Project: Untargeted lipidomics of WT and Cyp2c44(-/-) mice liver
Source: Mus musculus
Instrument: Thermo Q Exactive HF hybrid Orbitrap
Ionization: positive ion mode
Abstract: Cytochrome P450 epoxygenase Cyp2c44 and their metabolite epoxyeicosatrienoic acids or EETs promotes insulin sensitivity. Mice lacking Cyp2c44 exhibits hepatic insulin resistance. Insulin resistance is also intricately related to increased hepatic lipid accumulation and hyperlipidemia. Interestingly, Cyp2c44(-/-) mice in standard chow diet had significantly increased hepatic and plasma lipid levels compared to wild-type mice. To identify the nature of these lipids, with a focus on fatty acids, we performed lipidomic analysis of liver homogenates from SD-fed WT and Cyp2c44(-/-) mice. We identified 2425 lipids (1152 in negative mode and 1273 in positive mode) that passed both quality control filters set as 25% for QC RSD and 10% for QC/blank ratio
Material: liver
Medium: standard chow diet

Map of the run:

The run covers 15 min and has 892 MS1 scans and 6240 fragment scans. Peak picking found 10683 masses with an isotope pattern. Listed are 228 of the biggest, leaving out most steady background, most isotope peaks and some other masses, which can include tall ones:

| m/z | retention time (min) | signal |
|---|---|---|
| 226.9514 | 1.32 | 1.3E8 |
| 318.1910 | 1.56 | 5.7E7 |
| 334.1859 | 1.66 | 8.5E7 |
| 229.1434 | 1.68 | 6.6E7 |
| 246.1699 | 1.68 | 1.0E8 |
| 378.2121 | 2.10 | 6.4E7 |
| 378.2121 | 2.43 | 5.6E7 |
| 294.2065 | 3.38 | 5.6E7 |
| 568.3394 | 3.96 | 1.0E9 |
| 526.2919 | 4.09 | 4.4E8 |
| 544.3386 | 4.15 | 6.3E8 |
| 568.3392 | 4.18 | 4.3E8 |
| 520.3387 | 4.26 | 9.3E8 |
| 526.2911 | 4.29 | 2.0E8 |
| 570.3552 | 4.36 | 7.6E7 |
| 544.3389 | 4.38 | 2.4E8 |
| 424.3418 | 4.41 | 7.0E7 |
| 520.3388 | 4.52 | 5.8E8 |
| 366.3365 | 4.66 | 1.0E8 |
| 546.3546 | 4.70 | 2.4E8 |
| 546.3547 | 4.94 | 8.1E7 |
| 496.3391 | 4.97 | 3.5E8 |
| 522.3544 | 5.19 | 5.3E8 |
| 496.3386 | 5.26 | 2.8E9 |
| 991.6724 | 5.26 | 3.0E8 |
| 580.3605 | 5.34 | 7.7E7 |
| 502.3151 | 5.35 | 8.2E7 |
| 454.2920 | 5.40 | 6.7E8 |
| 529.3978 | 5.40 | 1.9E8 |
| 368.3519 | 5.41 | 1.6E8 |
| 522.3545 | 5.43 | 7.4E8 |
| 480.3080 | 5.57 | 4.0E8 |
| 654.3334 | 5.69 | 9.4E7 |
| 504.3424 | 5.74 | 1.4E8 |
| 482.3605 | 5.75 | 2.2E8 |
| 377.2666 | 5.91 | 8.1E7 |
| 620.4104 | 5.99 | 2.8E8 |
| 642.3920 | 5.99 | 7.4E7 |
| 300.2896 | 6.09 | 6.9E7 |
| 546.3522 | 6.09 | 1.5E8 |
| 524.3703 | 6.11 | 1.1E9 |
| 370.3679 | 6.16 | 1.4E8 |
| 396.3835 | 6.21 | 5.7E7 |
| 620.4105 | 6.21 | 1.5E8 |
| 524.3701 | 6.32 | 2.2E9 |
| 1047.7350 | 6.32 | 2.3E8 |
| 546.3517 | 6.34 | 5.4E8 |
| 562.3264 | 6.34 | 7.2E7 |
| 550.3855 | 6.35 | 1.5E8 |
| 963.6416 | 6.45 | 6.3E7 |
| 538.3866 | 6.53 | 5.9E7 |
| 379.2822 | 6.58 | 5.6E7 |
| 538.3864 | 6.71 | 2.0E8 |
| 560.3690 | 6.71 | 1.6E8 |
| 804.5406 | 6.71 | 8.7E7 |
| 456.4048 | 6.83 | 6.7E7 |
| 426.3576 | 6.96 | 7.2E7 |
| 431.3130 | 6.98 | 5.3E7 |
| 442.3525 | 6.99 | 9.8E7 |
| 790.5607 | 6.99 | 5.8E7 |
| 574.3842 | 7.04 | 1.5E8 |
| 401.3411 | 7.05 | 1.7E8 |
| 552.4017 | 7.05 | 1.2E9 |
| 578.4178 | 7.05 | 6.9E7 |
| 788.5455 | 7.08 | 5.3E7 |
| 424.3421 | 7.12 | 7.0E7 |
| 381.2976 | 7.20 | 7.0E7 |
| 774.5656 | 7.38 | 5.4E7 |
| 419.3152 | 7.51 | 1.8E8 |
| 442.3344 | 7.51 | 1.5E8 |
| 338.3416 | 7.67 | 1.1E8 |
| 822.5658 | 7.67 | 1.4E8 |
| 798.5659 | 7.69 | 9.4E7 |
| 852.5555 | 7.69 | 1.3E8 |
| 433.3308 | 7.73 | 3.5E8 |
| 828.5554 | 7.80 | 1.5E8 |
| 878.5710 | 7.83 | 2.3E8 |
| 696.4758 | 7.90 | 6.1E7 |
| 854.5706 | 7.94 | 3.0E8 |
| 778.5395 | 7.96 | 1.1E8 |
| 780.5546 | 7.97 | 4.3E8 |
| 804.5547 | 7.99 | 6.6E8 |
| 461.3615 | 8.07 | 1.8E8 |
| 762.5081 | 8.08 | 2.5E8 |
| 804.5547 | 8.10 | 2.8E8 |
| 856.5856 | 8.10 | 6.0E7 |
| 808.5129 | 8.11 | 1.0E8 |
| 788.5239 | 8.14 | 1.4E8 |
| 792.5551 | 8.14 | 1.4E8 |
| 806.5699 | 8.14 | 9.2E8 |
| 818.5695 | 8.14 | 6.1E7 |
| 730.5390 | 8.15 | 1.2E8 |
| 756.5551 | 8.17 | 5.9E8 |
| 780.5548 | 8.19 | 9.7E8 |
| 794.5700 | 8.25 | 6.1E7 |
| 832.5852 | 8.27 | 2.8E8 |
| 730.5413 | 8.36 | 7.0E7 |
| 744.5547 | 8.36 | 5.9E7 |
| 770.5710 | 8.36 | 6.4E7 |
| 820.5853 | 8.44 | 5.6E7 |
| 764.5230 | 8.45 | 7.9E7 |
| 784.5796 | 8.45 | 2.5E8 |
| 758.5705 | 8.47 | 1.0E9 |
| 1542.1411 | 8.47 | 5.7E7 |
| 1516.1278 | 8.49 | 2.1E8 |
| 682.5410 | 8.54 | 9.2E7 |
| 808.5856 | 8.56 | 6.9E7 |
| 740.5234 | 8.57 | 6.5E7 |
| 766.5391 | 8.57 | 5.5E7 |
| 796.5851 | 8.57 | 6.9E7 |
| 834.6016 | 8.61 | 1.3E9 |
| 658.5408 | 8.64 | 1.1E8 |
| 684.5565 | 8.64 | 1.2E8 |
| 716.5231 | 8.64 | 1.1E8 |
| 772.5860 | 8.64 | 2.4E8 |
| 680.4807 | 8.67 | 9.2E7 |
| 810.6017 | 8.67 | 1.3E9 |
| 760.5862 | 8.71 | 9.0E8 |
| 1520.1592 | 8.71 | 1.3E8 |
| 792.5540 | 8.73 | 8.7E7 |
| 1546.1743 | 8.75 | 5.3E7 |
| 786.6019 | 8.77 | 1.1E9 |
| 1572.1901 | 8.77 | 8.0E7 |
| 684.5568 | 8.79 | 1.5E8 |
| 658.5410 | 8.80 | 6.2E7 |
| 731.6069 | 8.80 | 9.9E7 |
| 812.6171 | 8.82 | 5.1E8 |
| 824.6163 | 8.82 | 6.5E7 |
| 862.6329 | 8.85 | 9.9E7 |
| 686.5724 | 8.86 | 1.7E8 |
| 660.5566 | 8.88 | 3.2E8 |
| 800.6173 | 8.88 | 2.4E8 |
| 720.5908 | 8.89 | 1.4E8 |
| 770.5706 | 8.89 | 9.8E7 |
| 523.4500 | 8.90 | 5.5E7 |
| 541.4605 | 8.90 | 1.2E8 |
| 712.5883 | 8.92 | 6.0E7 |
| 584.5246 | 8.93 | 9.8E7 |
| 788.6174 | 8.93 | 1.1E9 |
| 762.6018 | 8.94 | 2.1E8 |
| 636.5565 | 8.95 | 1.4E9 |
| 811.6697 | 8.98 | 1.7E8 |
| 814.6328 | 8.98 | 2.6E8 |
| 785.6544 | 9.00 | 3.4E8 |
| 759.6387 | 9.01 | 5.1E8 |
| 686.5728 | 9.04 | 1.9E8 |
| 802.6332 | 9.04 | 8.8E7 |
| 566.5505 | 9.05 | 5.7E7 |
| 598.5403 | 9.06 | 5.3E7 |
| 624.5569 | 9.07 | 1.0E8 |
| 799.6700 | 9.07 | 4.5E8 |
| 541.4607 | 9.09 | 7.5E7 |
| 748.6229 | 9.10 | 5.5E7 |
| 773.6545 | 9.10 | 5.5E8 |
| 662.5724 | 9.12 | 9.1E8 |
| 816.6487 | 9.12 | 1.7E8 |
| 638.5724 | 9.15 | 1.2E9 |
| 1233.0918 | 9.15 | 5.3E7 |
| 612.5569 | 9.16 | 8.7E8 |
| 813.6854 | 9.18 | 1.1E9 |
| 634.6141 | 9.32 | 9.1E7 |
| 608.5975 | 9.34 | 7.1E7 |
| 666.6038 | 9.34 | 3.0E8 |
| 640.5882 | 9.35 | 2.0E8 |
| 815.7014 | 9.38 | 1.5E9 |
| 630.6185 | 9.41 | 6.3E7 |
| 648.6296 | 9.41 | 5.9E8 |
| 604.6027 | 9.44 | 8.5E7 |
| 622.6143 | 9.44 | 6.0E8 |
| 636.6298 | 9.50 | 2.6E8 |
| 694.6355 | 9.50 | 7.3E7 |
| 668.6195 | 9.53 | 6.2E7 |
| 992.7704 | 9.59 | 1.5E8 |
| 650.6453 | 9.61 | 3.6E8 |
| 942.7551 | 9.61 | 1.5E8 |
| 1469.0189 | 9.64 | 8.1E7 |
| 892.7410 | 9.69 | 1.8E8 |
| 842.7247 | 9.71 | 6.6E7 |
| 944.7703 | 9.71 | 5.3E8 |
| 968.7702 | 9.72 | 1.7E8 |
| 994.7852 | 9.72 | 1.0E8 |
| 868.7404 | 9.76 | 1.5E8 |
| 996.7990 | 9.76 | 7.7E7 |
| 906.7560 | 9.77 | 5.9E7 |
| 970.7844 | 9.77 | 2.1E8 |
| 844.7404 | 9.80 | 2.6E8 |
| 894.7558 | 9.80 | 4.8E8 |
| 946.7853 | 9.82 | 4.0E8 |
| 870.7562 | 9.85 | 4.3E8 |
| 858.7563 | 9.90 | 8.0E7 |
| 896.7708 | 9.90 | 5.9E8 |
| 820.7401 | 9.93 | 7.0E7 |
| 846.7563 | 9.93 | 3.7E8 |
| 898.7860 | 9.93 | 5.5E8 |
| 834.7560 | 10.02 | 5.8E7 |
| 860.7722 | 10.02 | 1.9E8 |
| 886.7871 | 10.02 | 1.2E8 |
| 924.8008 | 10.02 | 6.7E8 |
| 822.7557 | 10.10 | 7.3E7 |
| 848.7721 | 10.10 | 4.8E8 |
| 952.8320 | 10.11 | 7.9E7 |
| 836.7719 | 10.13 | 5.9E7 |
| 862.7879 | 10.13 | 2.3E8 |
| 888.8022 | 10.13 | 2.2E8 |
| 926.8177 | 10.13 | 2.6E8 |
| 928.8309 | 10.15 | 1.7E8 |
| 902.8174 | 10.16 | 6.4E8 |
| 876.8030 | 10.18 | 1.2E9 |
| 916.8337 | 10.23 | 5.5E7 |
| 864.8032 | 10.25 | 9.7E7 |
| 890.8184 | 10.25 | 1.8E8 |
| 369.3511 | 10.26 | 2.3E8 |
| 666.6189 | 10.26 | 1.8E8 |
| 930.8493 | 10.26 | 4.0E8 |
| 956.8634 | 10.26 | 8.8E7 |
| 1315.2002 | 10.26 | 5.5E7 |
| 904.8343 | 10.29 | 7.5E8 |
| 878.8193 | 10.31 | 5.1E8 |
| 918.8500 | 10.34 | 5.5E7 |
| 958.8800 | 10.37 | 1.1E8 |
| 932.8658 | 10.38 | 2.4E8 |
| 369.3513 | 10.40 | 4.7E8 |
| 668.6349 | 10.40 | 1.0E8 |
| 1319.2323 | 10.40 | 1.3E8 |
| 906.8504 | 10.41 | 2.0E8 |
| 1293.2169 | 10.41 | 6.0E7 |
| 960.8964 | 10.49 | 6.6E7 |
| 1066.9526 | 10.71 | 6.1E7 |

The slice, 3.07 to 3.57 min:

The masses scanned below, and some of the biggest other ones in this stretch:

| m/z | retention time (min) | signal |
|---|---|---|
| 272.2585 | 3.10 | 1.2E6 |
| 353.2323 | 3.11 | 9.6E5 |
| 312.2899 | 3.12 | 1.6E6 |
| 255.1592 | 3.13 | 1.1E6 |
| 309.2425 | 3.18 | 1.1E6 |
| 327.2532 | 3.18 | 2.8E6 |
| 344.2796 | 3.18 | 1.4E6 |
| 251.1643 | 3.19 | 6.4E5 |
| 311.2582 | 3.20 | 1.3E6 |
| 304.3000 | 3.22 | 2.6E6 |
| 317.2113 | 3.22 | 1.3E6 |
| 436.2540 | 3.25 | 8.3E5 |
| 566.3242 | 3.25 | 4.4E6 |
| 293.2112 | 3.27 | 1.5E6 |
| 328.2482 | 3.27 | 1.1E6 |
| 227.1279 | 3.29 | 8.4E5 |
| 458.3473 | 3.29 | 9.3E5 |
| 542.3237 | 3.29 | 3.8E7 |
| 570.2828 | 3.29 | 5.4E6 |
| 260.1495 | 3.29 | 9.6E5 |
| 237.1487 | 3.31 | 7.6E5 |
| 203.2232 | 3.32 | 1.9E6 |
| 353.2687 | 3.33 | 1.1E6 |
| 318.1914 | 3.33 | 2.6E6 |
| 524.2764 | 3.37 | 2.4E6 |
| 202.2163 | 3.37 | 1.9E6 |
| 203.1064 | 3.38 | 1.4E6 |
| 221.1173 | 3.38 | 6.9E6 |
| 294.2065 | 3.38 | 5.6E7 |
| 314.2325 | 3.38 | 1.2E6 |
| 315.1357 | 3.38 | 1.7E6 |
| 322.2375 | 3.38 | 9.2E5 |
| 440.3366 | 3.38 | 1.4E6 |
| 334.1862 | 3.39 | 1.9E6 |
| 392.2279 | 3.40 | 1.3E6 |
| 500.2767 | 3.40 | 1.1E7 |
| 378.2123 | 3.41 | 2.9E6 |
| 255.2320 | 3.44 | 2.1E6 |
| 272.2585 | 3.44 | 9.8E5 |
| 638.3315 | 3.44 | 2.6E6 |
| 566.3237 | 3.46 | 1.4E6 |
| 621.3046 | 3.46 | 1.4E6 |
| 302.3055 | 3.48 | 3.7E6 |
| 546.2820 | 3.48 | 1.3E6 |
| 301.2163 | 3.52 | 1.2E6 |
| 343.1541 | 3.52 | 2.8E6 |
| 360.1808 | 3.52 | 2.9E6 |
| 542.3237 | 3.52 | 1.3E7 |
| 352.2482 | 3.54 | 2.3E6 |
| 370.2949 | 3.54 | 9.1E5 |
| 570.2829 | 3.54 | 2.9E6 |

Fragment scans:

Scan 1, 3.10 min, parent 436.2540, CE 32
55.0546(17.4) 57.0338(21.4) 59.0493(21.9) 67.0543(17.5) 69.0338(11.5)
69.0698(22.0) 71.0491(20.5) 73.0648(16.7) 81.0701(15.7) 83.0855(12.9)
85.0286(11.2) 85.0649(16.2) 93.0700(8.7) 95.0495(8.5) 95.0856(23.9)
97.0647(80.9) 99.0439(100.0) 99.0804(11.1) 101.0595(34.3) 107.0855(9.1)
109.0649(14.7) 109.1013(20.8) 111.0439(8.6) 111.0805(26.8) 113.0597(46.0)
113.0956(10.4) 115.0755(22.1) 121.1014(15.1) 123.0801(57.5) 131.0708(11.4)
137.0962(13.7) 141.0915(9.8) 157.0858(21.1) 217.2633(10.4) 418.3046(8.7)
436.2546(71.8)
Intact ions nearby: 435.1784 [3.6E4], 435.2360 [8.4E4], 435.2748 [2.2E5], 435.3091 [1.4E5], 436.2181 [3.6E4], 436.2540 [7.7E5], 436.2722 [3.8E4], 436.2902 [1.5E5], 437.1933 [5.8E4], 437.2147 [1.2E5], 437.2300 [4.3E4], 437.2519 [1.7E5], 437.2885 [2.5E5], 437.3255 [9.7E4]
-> C20H38NO9+; most likely C20H34O9 as [M+NH4]+. No structure assigned. Confidence 0.84.
Fragment ions:
  436.2546 C20H38NO9+ precursor
  157.0858 C8H13O3+
  141.0915 C8H13O2+
  137.0962 C9H13O+
  131.0708 C6H11O3+
  115.0755 C6H11O2+
  113.0956 C7H13O+
  113.0597 C6H9O2+
  111.0805 C7H11O+
  111.0439 C6H7O2+
  109.1013 C8H13+
  109.0649 C7H9O+
  107.0855 C8H11+
  101.0595 C5H9O2+
  99.0804 C6H11O+
  99.0439 C5H7O2+
  97.0647 C6H9O+
  95.0856 C7H11+
  95.0495 C6H7O+
  93.0700 C7H9+
  85.0649 C5H9O+
  85.0286 C4H5O2+
  83.0855 C6H11+
  81.0701 C6H9+
  73.0648 C4H9O+
  71.0491 C4H7O+
  69.0698 C5H9+
  69.0338 C4H5O+
  67.0543 C5H7+
  59.0493 C3H7O+
  57.0338 C3H5O+
  55.0546 C4H7+

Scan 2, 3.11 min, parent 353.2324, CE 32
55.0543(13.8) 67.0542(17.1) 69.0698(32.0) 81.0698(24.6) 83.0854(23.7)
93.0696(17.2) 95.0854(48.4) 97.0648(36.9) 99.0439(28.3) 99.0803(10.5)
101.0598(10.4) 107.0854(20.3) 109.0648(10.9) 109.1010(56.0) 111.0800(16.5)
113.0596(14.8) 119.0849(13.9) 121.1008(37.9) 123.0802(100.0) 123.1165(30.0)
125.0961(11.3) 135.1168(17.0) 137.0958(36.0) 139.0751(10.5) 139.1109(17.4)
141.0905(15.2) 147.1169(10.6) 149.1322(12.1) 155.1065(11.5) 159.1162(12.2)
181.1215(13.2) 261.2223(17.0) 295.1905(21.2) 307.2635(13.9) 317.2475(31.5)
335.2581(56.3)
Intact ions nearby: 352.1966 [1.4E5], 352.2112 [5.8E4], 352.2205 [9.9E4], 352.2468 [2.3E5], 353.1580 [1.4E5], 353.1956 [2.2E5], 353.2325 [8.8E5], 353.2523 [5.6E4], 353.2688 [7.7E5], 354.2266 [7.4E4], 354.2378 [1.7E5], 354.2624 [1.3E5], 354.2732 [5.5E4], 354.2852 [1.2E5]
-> C20H33O5+; most likely C20H32O5 as [M+H]+. No structure assigned. Confidence 0.72. The spectrum may be mixed.
Fragment ions:
  295.1905 C17H27O4+
  261.2223 C18H29O+
  181.1215 C11H17O2+
  159.1162 C12H15+
  155.1065 C9H15O2+
  149.1322 C11H17+
  147.1169 C11H15+
  141.0905 C8H13O2+
  139.1109 C9H15O+
  139.0751 C8H11O2+
  137.0958 C9H13O+
  135.1168 C10H15+
  125.0961 C8H13O+
  119.0849 C9H11+
  113.0596 C6H9O2+
  111.0800 C7H11O+
  109.1010 C8H13+
  109.0648 C7H9O+
  107.0854 C8H11+
  101.0598 C5H9O2+
  99.0803 C6H11O+
  99.0439 C5H7O2+
  97.0648 C6H9O+
  95.0854 C7H11+
  93.0696 C7H9+
  83.0854 C6H11+
  81.0698 C6H9+
  69.0698 C5H9+
  67.0542 C5H7+
  55.0543 C4H7+

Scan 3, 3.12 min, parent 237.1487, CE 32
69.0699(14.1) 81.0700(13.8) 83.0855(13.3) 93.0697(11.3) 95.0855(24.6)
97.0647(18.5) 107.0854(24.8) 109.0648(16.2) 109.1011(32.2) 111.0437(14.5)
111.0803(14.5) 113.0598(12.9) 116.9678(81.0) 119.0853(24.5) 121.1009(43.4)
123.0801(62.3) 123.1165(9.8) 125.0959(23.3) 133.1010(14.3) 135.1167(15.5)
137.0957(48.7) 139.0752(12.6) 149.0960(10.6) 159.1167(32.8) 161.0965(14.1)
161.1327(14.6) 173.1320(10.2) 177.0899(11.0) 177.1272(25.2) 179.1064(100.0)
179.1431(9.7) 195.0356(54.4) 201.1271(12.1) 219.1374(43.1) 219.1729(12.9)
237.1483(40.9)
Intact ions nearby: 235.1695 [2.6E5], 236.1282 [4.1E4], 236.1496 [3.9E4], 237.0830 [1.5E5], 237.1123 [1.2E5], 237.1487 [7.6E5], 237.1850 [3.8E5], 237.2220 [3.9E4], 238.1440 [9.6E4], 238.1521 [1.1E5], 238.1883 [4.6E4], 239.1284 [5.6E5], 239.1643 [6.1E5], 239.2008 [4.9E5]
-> Ion formula probably C14H21O3+. Confidence 0.85.
Fragment ions:
  237.1483 C14H21O3+ precursor
  219.1374 C14H19O2+
  201.1271 C14H17O+
  179.1431 C12H19O+
  179.1064 C11H15O2+
  177.1272 C12H17O+
  177.0899 C11H13O2+
  173.1320 C13H17+
  161.1327 C12H17+
  161.0965 C11H13O+
  159.1167 C12H15+
  149.0960 C10H13O+
  139.0752 C8H11O2+
  137.0957 C9H13O+
  135.1167 C10H15+
  133.1010 C10H13+
  125.0959 C8H13O+
  119.0853 C9H11+
  113.0598 C6H9O2+
  111.0803 C7H11O+
  111.0437 C6H7O2+
  109.1011 C8H13+
  109.0648 C7H9O+
  107.0854 C8H11+
  97.0647 C6H9O+
  95.0855 C7H11+
  93.0697 C7H9+
  83.0855 C6H11+
  81.0700 C6H9+
  69.0699 C5H9+

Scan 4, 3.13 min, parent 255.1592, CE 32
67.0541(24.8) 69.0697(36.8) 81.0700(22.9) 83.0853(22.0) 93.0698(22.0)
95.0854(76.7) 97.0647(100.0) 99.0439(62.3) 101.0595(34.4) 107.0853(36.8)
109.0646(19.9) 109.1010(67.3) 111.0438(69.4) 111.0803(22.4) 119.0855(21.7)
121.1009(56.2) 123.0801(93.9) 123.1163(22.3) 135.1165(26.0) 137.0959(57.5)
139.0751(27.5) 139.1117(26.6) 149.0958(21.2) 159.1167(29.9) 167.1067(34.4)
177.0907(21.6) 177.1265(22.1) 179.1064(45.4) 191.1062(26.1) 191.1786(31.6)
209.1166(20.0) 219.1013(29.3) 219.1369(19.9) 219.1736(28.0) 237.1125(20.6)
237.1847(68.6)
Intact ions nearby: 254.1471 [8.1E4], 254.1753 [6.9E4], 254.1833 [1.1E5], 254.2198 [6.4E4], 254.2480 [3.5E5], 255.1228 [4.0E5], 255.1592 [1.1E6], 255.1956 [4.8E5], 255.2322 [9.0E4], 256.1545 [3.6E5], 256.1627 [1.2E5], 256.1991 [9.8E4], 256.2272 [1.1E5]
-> C14H23O4+; most likely C14H22O4 as [M+H]+. No structure assigned. Confidence 0.77.
Fragment ions:
  219.1369 C14H19O2+
  209.1166 C12H17O3+
  191.1062 C12H15O2+
  179.1064 C11H15O2+
  177.1265 C12H17O+
  177.0907 C11H13O2+
  167.1067 C10H15O2+
  159.1167 C12H15+
  149.0958 C10H13O+
  139.1117 C9H15O+
  139.0751 C8H11O2+
  137.0959 C9H13O+
  135.1165 C10H15+
  119.0855 C9H11+
  111.0803 C7H11O+
  111.0438 C6H7O2+
  109.1010 C8H13+
  109.0646 C7H9O+
  107.0853 C8H11+
  101.0595 C5H9O2+
  99.0439 C5H7O2+
  97.0647 C6H9O+
  95.0854 C7H11+
  93.0698 C7H9+
  83.0853 C6H11+
  81.0700 C6H9+
  69.0697 C5H9+
  67.0541 C5H7+

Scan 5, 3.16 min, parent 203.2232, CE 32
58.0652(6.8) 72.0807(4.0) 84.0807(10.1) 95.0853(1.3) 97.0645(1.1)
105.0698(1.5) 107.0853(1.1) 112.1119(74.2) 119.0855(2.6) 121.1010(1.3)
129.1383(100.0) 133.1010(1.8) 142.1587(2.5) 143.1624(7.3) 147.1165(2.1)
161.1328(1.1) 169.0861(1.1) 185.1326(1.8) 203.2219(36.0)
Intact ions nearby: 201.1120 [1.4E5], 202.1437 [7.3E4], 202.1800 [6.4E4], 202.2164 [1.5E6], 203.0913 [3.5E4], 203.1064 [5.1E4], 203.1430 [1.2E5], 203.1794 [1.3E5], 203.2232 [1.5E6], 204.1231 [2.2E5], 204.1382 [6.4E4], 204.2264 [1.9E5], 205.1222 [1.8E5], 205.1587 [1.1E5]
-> C10H27N4+; most likely C10H26N4 as [M+H]+. No structure assigned. Confidence 0.99. Class: Organonitrogen compounds.
Fragment ions:
  203.2219 C10H27N4+ precursor
  129.1383 C7H17N2+
  84.0807 C5H10N+
  58.0652 C3H8N+

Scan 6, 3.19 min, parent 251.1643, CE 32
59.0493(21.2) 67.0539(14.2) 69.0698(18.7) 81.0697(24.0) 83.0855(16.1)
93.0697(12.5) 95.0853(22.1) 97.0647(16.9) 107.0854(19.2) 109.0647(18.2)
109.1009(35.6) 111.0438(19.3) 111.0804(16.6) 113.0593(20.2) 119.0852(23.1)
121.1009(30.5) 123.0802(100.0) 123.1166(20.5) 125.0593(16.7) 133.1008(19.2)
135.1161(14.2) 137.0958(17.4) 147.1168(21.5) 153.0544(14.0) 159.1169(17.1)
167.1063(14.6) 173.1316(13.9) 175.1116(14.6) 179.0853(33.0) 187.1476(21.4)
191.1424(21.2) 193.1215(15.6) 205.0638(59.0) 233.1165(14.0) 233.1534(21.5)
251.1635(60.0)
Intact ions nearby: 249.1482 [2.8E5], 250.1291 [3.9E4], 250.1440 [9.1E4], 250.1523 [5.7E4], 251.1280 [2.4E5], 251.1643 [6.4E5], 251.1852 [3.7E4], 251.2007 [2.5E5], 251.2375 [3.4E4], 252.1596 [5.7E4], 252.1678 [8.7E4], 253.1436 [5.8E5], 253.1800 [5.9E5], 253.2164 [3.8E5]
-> C15H23O3+; most likely C15H22O3 as [M+H]+. No structure assigned. Confidence 0.82.
Fragment ions:
  251.1635 C15H23O3+ precursor
  233.1534 C15H21O2+
  193.1215 C12H17O2+
  191.1424 C13H19O+
  187.1476 C14H19+
  175.1116 C12H15O+
  173.1316 C13H17+
  167.1063 C10H15O2+
  159.1169 C12H15+
  153.0544 C8H9O3+
  147.1168 C11H15+
  137.0958 C9H13O+
  135.1161 C10H15+
  133.1008 C10H13+
  125.0593 C7H9O2+
  119.0852 C9H11+
  113.0593 C6H9O2+
  111.0804 C7H11O+
  111.0438 C6H7O2+
  109.1009 C8H13+
  109.0647 C7H9O+
  107.0854 C8H11+
  97.0647 C6H9O+
  95.0853 C7H11+
  93.0697 C7H9+
  83.0855 C6H11+
  81.0697 C6H9+
  69.0698 C5H9+
  67.0539 C5H7+
  59.0493 C3H7O+

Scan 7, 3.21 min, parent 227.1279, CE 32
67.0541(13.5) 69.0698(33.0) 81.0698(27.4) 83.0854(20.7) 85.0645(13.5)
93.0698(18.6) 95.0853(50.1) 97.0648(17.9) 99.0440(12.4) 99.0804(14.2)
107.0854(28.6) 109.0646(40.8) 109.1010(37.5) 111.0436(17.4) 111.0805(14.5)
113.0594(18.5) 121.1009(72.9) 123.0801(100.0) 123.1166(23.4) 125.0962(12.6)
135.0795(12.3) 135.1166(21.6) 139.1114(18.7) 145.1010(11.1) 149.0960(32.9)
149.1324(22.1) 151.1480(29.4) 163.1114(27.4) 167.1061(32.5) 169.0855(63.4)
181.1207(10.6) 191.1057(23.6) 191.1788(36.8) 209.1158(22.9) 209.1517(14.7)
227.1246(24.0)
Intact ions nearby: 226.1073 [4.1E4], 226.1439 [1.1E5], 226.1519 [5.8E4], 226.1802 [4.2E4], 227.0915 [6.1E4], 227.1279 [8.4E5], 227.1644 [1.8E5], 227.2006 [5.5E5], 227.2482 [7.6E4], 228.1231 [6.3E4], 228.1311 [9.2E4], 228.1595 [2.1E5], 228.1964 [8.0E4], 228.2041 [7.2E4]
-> C12H19O4+; most likely C12H18O4 as [M+H]+. No structure assigned. Confidence 0.75. The spectrum may be mixed.
Fragment ions:
  209.1158 C12H17O3+
  191.1057 C12H15O2+
  169.0855 C9H13O3+
  167.1061 C10H15O2+
  163.1114 C11H15O+
  149.1324 C11H17+
  149.0960 C10H13O+
  145.1010 C11H13+
  139.1114 C9H15O+
  135.1166 C10H15+
  135.0795 C9H11O+
  125.0962 C8H13O+
  113.0594 C6H9O2+
  111.0805 C7H11O+
  111.0436 C6H7O2+
  109.1010 C8H13+
  109.0646 C7H9O+
  107.0854 C8H11+
  99.0804 C6H11O+
  99.0440 C5H7O2+
  97.0648 C6H9O+
  95.0853 C7H11+
  93.0698 C7H9+
  85.0645 C5H9O+
  83.0854 C6H11+
  81.0698 C6H9+
  69.0698 C5H9+
  67.0541 C5H7+

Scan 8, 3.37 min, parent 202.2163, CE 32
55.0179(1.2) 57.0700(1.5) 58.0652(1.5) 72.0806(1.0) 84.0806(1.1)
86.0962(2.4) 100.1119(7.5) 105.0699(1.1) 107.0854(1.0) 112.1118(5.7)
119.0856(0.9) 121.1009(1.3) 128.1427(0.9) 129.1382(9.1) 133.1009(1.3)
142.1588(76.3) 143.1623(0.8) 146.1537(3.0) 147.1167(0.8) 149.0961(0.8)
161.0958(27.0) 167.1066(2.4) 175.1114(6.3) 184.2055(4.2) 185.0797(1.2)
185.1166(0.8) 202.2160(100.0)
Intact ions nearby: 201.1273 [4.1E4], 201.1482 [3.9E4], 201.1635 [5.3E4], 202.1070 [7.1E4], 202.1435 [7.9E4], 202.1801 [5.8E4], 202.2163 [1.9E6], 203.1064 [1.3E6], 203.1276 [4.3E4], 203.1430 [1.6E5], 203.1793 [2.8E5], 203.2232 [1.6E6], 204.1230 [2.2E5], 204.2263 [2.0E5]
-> C12H28NO+; most likely C12H27NO as [M+H]+. No structure assigned. Confidence 0.94.
Fragment ions:
  202.2160 C12H28NO+ precursor
  184.2055 C12H26N+
  142.1588 C9H20N+
  100.1119 C6H14N+
Ranked candidates for C12H27NO [M+H]+:
  4-(dibutylamino)butan-2-ol, CCCCN(CCCC)CCC(C)O (in silico), p=0.16
  none of these, p=0.84

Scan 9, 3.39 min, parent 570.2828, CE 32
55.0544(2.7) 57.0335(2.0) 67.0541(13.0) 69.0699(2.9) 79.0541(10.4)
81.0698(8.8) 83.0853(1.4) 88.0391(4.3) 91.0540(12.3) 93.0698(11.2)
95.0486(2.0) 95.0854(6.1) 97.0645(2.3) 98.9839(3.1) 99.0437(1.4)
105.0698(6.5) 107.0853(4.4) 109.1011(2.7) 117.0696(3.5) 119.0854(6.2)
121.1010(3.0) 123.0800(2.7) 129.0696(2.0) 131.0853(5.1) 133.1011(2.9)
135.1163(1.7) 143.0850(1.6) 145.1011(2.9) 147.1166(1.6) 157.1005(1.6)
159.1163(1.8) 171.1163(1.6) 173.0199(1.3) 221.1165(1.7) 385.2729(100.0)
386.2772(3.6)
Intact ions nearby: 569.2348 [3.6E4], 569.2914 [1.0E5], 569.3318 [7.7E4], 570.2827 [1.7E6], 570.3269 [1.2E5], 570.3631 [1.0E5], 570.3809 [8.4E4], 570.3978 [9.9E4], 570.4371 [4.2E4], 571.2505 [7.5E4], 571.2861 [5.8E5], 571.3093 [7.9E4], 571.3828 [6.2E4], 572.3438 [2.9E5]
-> [M+H]+ of C28H44NO9P. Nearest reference: LPS 22:6; the fit is partial.
Fragment ions:
  173.0199 C3H10O6P+
  171.1163 C13H15+
  159.1163 C12H15+
  157.1005 C12H13+
  147.1166 C11H15+
  145.1011 C11H13+
  143.0850 C11H11+
  135.1163 C10H15+
  133.1011 C10H13+
  131.0853 C10H11+
  129.0696 C10H9+
  119.0854 C9H11+
  117.0696 C9H9+
  109.1011 C8H13+
  107.0853 C8H11+
  105.0698 C8H9+
  98.9839 H4O4P+
  95.0854 C7H11+
  93.0698 C7H9+
  91.0540 C7H7+

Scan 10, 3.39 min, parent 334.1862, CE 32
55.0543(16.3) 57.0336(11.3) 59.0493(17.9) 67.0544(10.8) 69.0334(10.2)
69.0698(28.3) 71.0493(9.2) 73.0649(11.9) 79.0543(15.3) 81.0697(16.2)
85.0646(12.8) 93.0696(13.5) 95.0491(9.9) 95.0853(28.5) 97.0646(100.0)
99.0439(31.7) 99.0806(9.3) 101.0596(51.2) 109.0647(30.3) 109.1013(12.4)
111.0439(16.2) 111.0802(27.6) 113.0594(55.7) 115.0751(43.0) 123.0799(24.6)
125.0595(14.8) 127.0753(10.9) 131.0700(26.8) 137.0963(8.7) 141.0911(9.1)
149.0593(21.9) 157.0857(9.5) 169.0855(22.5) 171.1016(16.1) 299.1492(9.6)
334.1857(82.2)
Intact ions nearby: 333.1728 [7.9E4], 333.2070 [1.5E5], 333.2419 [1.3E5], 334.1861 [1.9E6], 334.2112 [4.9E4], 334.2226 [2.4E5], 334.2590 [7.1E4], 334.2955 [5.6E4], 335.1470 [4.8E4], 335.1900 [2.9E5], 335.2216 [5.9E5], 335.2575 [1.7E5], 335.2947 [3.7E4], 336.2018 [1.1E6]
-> C15H28NO7+; most likely C15H24O7 as [M+NH4]+. No structure assigned. Confidence 0.90.
Fragment ions:
  334.1857 C15H28NO7+ precursor
  299.1492 C15H23O6+
  171.1016 C9H15O3+
  169.0855 C9H13O3+
  157.0857 C8H13O3+
  149.0593 C9H9O2+
  141.0911 C8H13O2+
  137.0963 C9H13O+
  131.0700 C6H11O3+
  127.0753 C7H11O2+
  125.0595 C7H9O2+
  115.0751 C6H11O2+
  113.0594 C6H9O2+
  111.0802 C7H11O+
  111.0439 C6H7O2+
  109.1013 C8H13+
  109.0647 C7H9O+
  101.0596 C5H9O2+
  99.0806 C6H11O+
  99.0439 C5H7O2+
  97.0646 C6H9O+
  95.0853 C7H11+
  95.0491 C6H7O+
  93.0696 C7H9+
  85.0646 C5H9O+
  81.0697 C6H9+
  79.0543 C6H7+
  73.0649 C4H9O+
  71.0493 C4H7O+
  69.0698 C5H9+
  69.0334 C4H5O+
  67.0544 C5H7+
  59.0493 C3H7O+
  57.0336 C3H5O+
  55.0543 C4H7+

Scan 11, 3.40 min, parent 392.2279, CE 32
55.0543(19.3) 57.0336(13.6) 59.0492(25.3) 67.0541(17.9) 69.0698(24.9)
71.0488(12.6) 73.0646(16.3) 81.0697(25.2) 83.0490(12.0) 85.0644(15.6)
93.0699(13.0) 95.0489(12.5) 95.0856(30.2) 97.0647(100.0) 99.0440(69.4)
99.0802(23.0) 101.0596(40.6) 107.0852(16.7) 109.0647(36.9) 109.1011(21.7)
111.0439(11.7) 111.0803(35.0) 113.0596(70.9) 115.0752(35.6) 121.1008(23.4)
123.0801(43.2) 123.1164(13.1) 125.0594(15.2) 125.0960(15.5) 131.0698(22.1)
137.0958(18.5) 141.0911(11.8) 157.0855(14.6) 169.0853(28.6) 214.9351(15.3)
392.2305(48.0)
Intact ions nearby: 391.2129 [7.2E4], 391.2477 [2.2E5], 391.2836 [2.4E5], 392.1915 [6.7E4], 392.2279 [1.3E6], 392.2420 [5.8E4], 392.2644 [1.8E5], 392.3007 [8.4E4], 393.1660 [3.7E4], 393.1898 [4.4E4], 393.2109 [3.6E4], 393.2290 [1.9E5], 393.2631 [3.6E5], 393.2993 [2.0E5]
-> C18H34NO8+; most likely C18H30O8 as [M+NH4]+. No structure assigned. Confidence 0.96.
Fragment ions:
  392.2305 C18H34NO8+ precursor
  169.0853 C9H13O3+
  157.0855 C8H13O3+
  141.0911 C8H13O2+
  137.0958 C9H13O+
  131.0698 C6H11O3+
  125.0960 C8H13O+
  125.0594 C7H9O2+
  115.0752 C6H11O2+
  113.0596 C6H9O2+
  111.0803 C7H11O+
  111.0439 C6H7O2+
  109.1011 C8H13+
  109.0647 C7H9O+
  107.0852 C8H11+
  101.0596 C5H9O2+
  99.0802 C6H11O+
  99.0440 C5H7O2+
  97.0647 C6H9O+
  95.0856 C7H11+
  95.0489 C6H7O+
  93.0699 C7H9+
  85.0644 C5H9O+
  83.0490 C5H7O+
  81.0697 C6H9+
  73.0646 C4H9O+
  71.0488 C4H7O+
  69.0698 C5H9+
  67.0541 C5H7+
  59.0492 C3H7O+
  57.0336 C3H5O+
  55.0543 C4H7+

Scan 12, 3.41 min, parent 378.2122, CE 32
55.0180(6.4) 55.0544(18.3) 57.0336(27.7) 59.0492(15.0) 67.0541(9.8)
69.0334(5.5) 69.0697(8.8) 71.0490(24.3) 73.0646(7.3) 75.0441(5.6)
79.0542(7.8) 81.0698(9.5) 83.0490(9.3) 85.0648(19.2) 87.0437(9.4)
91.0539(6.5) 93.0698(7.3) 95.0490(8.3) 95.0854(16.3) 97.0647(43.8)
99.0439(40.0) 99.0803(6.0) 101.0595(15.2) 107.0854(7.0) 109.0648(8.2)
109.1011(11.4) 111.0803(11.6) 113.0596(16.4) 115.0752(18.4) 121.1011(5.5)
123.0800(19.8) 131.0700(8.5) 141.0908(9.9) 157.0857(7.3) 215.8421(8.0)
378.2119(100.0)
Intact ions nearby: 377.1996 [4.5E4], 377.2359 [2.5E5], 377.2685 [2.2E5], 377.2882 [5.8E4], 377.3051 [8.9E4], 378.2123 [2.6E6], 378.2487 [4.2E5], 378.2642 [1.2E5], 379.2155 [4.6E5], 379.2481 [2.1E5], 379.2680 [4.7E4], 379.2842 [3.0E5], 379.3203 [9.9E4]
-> Ion formula C17H32NO8+; adduct and structure open. Confidence 0.91.
Fragment ions:
  378.2119 C17H32NO8+ precursor
  157.0857 C8H13O3+
  141.0908 C8H13O2+
  131.0700 C6H11O3+
  115.0752 C6H11O2+
  113.0596 C6H9O2+
  111.0803 C7H11O+
  109.1011 C8H13+
  109.0648 C7H9O+
  107.0854 C8H11+
  101.0595 C5H9O2+
  99.0803 C6H11O+
  99.0439 C5H7O2+
  97.0647 C6H9O+
  95.0854 C7H11+
  95.0490 C6H7O+
  93.0698 C7H9+
  91.0539 C7H7+
  87.0437 C4H7O2+
  85.0648 C5H9O+
  83.0490 C5H7O+
  81.0698 C6H9+
  79.0542 C6H7+
  75.0441 C3H7O2+
  73.0646 C4H9O+
  71.0490 C4H7O+
  69.0697 C5H9+
  69.0334 C4H5O+
  67.0541 C5H7+
  59.0492 C3H7O+
  57.0336 C3H5O+
  55.0544 C4H7+
  55.0180 C3H3O+
Ranked candidates for C17H28O8 [M+NH4]+:
  C(OCC(COCC1CO1)(COCC1CO1)COCC1CO1)C1CO1, p=0.12
  none of these, p=0.88

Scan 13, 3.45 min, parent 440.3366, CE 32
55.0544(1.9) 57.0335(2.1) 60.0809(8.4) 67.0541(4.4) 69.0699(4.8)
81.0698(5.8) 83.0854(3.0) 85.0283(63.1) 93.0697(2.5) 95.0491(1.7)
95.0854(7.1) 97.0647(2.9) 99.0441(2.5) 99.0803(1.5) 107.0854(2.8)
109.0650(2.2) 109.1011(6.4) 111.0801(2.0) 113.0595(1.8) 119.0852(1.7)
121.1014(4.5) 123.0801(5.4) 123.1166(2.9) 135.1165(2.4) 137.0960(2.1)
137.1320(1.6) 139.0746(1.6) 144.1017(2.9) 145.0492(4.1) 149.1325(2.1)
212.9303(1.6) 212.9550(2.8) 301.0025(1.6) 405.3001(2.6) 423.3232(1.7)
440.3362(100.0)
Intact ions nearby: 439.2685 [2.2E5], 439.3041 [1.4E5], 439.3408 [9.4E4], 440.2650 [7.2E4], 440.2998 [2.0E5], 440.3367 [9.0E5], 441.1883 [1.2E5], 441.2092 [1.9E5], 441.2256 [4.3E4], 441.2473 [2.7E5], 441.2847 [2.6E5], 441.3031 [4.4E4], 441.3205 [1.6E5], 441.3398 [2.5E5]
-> Level 3: CAR 18:2;O | C25H45NO5 | [M+H]+.
Fragment ions:
  440.3362 C25H46NO5+ precursor
  405.3001 C25H41O4+
  145.0492 C6H9O4+
  144.1017 C7H14NO2+
  109.1011 C8H13+
  107.0854 C8H11+
  97.0647 C6H9O+
  95.0854 C7H11+
  85.0283 C4H5O2+
  83.0854 C6H11+
  81.0698 C6H9+
  69.0699 C5H9+
  67.0541 C5H7+
  60.0809 C3H10N+

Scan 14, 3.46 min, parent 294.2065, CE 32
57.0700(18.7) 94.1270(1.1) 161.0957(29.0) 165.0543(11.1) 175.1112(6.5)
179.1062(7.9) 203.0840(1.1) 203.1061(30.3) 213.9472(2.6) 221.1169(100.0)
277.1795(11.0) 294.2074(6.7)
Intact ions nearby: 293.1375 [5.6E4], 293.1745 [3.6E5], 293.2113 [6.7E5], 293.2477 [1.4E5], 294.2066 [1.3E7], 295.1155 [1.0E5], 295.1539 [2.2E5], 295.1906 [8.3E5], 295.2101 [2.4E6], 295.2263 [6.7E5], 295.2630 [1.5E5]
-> Ion formula C17H28NO3+; adduct and structure open. Confidence 1.00. Class: Benzene and substituted derivatives.
Fragment ions:
  294.2074 C17H28NO3+ precursor
  277.1795 C17H25O3+
  221.1169 C13H17O3+
  179.1062 C11H15O2+
  175.1112 C12H15O+
  165.0543 C9H9O3+
  161.0957 C11H13O+
  57.0700 C4H9+

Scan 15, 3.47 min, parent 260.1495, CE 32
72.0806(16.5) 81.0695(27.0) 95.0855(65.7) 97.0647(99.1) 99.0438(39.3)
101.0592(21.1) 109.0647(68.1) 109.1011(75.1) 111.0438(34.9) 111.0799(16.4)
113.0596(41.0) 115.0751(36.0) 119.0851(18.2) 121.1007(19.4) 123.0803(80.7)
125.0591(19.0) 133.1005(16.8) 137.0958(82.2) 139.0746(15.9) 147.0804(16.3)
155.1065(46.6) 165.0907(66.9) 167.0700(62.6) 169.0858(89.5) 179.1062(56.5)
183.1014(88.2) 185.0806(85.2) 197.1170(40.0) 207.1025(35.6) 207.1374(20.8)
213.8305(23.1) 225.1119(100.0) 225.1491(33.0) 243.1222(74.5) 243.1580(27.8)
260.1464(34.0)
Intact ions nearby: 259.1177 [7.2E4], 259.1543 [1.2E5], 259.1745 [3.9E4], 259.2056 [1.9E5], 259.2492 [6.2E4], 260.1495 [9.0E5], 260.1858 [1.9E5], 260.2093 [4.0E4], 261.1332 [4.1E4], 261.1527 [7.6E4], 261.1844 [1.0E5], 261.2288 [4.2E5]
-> Ion formula C12H22NO5+; adduct and structure open. Confidence 1.00.
Fragment ions:
  260.1464 C12H22NO5+ precursor
  243.1222 C12H19O5+
  225.1119 C12H17O4+
  207.1025 C12H15O3+
  197.1170 C11H17O3+
  185.0806 C9H13O4+
  183.1014 C10H15O3+
  179.1062 C11H15O2+
  169.0858 C9H13O3+
  167.0700 C9H11O3+
  165.0907 C10H13O2+
  155.1065 C9H15O2+
  147.0804 C10H11O+
  139.0746 C8H11O2+
  137.0958 C9H13O+
  133.1005 C10H13+
  125.0591 C7H9O2+
  119.0851 C9H11+
  115.0751 C6H11O2+
  113.0596 C6H9O2+
  111.0799 C7H11O+
  111.0438 C6H7O2+
  109.1011 C8H13+
  109.0647 C7H9O+
  101.0592 C5H9O2+
  99.0438 C5H7O2+
  97.0647 C6H9O+
  95.0855 C7H11+
  81.0695 C6H9+

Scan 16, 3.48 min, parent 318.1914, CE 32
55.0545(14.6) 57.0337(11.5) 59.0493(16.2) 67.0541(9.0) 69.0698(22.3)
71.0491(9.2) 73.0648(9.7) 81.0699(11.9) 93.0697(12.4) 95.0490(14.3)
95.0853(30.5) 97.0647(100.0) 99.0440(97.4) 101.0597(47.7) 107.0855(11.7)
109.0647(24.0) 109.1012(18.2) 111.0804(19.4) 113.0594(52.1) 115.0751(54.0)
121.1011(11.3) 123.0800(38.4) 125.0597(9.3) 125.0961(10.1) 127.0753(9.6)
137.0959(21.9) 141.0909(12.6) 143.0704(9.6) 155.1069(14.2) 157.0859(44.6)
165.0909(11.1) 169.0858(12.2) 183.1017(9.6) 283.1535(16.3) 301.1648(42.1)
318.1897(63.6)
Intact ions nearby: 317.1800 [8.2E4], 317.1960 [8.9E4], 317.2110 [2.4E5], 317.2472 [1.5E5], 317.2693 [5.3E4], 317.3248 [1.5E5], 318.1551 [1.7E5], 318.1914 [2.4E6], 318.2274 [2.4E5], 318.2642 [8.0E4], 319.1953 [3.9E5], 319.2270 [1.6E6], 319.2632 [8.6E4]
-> Ion formula C15H28NO6+; adduct and structure open. Confidence 0.97.
Fragment ions:
  318.1897 C15H28NO6+ precursor
  301.1648 C15H25O6+
  283.1535 C15H23O5+
  183.1017 C10H15O3+
  169.0858 C9H13O3+
  165.0909 C10H13O2+
  157.0859 C8H13O3+
  155.1069 C9H15O2+
  143.0704 C7H11O3+
  141.0909 C8H13O2+
  137.0959 C9H13O+
  127.0753 C7H11O2+
  125.0961 C8H13O+
  125.0597 C7H9O2+
  115.0751 C6H11O2+
  113.0594 C6H9O2+
  111.0804 C7H11O+
  109.1012 C8H13+
  109.0647 C7H9O+
  107.0855 C8H11+
  101.0597 C5H9O2+
  99.0440 C5H7O2+
  97.0647 C6H9O+
  95.0853 C7H11+
  95.0490 C6H7O+
  93.0697 C7H9+
  81.0699 C6H9+
  73.0648 C4H9O+
  71.0491 C4H7O+
  69.0698 C5H9+
  67.0541 C5H7+
  59.0493 C3H7O+
  57.0337 C3H5O+
  55.0545 C4H7+

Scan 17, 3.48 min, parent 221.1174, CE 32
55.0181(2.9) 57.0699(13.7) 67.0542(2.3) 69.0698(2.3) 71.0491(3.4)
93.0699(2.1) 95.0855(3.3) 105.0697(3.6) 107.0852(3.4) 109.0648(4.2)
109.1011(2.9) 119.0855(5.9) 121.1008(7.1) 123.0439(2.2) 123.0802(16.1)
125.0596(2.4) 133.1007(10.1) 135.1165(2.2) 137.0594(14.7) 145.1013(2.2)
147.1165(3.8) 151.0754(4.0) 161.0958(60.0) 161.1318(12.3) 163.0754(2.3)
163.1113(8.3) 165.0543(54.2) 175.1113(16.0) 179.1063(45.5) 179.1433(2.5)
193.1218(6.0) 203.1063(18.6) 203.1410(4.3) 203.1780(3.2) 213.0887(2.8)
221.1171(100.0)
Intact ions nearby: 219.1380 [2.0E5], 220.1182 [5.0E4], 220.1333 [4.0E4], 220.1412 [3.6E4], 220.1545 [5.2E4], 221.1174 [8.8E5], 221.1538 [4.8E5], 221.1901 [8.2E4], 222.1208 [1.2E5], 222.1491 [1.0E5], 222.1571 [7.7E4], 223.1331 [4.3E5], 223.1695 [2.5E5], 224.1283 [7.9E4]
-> Appears at about the same time as scan 14, whose fragments include this mass, so it may be a piece broken off in the ion source. Without that clue: Ion formula C13H17O3+; adduct and structure open. Confidence 1.00.
Fragment ions:
  221.1171 C13H17O3+ precursor
  203.1063 C13H15O2+
  193.1218 C12H17O2+
  179.1063 C11H15O2+
  175.1113 C12H15O+
  165.0543 C9H9O3+
  163.1113 C11H15O+
  161.0958 C11H13O+
  151.0754 C9H11O2+
  147.1165 C11H15+
  137.0594 C8H9O2+
  133.1007 C10H13+
  125.0596 C7H9O2+
  119.0855 C9H11+
  109.1011 C8H13+
  109.0648 C7H9O+
  107.0852 C8H11+
  105.0697 C8H9+
  95.0855 C7H11+
  71.0491 C4H7O+
  57.0699 C4H9+
  55.0181 C3H3O+

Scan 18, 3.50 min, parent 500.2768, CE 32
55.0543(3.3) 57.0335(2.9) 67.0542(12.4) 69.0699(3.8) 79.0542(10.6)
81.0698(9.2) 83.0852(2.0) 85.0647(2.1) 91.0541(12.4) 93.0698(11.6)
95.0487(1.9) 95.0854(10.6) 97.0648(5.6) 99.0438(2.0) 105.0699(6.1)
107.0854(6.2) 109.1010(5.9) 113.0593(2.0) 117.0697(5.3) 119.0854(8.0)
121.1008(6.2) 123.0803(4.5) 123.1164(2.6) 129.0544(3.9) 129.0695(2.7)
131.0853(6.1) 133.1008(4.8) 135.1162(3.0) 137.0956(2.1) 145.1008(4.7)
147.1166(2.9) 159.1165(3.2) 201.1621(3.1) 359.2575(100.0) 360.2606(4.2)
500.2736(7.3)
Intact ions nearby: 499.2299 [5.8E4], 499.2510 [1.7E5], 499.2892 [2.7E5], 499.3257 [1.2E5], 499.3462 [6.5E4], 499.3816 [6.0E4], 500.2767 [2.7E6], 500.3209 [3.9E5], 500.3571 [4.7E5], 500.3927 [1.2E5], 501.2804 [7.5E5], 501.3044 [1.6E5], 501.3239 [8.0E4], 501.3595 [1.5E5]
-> Lipid: LPE 20:5 (C25H42NO7P, [M+H]+).
Fragment ions:
  500.2736 C25H43NO7P+ precursor
  359.2575 C23H35O3+
  145.1008 C11H13+
  133.1008 C10H13+
  131.0853 C10H11+
  119.0854 C9H11+
  117.0697 C9H9+
  109.1010 C8H13+
  107.0854 C8H11+
  105.0699 C8H9+
  97.0648 C6H9O+
  95.0854 C7H11+
  93.0698 C7H9+
  91.0541 C7H7+
  81.0698 C6H9+
  79.0542 C6H7+
  67.0542 C5H7+

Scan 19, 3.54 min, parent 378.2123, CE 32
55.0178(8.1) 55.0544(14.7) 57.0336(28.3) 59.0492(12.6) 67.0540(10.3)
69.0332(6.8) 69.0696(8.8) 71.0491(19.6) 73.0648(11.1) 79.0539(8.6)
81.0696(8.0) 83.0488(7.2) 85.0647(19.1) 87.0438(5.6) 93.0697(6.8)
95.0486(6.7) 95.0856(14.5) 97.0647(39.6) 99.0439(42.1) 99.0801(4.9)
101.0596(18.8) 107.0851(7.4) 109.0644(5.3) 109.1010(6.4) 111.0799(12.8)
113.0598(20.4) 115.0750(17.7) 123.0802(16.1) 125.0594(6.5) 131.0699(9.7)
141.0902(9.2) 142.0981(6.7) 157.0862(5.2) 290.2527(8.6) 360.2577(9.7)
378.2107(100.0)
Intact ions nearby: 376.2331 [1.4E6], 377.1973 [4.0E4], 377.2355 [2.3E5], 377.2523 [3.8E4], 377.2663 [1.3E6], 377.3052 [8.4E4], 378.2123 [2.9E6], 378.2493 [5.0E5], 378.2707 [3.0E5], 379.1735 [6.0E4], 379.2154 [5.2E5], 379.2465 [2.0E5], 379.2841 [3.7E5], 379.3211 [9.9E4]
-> Ion formula C17H32NO8+; adduct and structure open. Confidence 0.91.
Fragment ions:
  378.2107 C17H32NO8+ precursor
  157.0862 C8H13O3+
  141.0902 C8H13O2+
  131.0699 C6H11O3+
  125.0594 C7H9O2+
  115.0750 C6H11O2+
  113.0598 C6H9O2+
  111.0799 C7H11O+
  109.1010 C8H13+
  109.0644 C7H9O+
  107.0851 C8H11+
  101.0596 C5H9O2+
  99.0801 C6H11O+
  99.0439 C5H7O2+
  97.0647 C6H9O+
  95.0856 C7H11+
  95.0486 C6H7O+
  93.0697 C7H9+
  87.0438 C4H7O2+
  85.0647 C5H9O+
  83.0488 C5H7O+
  81.0696 C6H9+
  79.0539 C6H7+
  73.0648 C4H9O+
  71.0491 C4H7O+
  69.0696 C5H9+
  69.0332 C4H5O+
  67.0540 C5H7+
  59.0492 C3H7O+
  57.0336 C3H5O+
  55.0544 C4H7+
  55.0178 C3H3O+
Ranked candidates for C17H28O8 [M+NH4]+:
  C(OCC(COCC1CO1)(COCC1CO1)COCC1CO1)C1CO1, p=0.12
  none of these, p=0.88

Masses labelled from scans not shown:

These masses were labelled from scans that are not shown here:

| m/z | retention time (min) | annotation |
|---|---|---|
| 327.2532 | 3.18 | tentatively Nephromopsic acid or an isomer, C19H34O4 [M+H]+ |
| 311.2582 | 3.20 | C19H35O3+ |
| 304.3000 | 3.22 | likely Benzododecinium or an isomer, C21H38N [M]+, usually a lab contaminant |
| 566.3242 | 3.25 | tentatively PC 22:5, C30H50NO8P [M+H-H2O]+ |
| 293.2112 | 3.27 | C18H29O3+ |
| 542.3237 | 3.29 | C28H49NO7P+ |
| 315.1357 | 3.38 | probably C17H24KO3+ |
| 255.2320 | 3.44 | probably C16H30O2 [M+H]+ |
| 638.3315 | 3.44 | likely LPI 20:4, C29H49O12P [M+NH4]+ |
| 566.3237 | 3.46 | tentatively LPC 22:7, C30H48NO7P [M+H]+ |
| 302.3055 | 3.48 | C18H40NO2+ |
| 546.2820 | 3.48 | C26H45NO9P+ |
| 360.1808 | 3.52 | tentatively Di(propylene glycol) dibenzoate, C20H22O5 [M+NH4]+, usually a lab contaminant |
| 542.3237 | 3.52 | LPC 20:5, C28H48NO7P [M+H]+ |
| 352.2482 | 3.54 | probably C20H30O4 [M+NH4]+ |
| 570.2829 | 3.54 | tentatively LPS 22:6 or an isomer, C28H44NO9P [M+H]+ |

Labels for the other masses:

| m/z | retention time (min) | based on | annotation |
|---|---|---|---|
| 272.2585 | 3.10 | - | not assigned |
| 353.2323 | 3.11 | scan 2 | probably C20H32O5 [M+H]+ (the spectrum may be mixed) |
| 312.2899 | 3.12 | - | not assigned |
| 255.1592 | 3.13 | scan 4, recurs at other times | probably C14H22O4 [M+H]+ (perhaps background, or a peak's tail) |
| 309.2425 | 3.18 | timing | probably [M+H-H2O]+ of the molecule that gives 327.2532 (tentatively Nephromopsic acid or an isomer) |
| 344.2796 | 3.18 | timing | probably [M+NH4]+ of the molecule that gives 327.2532 (tentatively Nephromopsic acid or an isomer) |
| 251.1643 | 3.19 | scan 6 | probably C15H22O3 [M+H]+ |
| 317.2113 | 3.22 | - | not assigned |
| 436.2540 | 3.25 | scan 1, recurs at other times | probably C20H34O9 [M+NH4]+ (perhaps background, or a peak's tail) |
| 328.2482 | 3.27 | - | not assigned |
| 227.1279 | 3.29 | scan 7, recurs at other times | probably C12H18O4 [M+H]+ (the spectrum may be mixed) (perhaps background, or a peak's tail) |
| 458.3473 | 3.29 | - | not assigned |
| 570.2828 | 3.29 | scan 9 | tentatively LPS 22:6 or an isomer, C28H44NO9P [M+H]+ |
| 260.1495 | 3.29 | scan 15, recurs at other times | C12H22NO5+ (perhaps background, or a peak's tail) |
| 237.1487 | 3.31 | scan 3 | tentatively C14H21O3+ |
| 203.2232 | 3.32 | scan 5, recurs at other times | probably C10H26N4 [M+H]+ (perhaps background, or a peak's tail) |
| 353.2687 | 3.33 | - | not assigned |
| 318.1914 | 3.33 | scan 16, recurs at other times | C15H28NO6+ (perhaps background, or a peak's tail) |
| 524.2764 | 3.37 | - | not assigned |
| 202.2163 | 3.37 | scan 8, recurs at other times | probably C12H27NO [M+H]+ (perhaps background, or a peak's tail) |
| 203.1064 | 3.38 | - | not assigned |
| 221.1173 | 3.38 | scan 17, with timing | C13H17O3+, probably an in-source fragment of the molecule that gives 294.2065 (C17H28NO3+) |
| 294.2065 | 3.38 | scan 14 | C17H28NO3+ |
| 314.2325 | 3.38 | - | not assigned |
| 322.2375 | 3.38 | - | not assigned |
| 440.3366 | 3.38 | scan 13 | CAR 18:2;O, C25H45NO5 [M+H]+ |
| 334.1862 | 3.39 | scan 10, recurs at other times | probably C15H24O7 [M+NH4]+ (perhaps background, or a peak's tail) |
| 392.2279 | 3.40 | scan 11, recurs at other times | probably C18H30O8 [M+NH4]+ (perhaps background, or a peak's tail) |
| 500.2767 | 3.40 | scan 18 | LPE 20:5, C25H42NO7P [M+H]+ |
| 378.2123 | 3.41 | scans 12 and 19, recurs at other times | C17H32NO8+ (perhaps background, or a peak's tail) |
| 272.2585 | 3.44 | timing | probably [M+NH4]+ of the molecule that gives 255.2320 (C16H30O2) |
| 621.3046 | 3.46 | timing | probably [M+H]+ of the molecule that gives 638.3315 (likely LPI 20:4) |
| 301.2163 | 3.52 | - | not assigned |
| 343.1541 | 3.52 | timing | probably [M+H]+ of the molecule that gives 360.1808 (tentatively Di(propylene glycol) dibenzoate), usually a lab contaminant |
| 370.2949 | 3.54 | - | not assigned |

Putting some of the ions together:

- At 3.18 min, 3 masses probably come from one molecule, tentatively Nephromopsic acid or an isomer (C19H34O4): 327.2532 [M+H]+, 344.2796 [M+NH4]+ and 309.2425 [M+H-H2O]+.
- At 3.44 min, 2 masses probably come from one molecule, likely LPI 20:4 (C29H49O12P): 638.3315 [M+NH4]+ and 621.3046 [M+H]+.
- At 3.44 min, 2 masses probably come from one molecule, C16H30O2: 255.2320 [M+H]+ and 272.2585 [M+NH4]+.
- At 3.52 min, 2 masses probably come from one molecule, tentatively Di(propylene glycol) dibenzoate (C20H22O5), usually a lab contaminant: 360.1808 [M+NH4]+ and 343.1541 [M+H]+.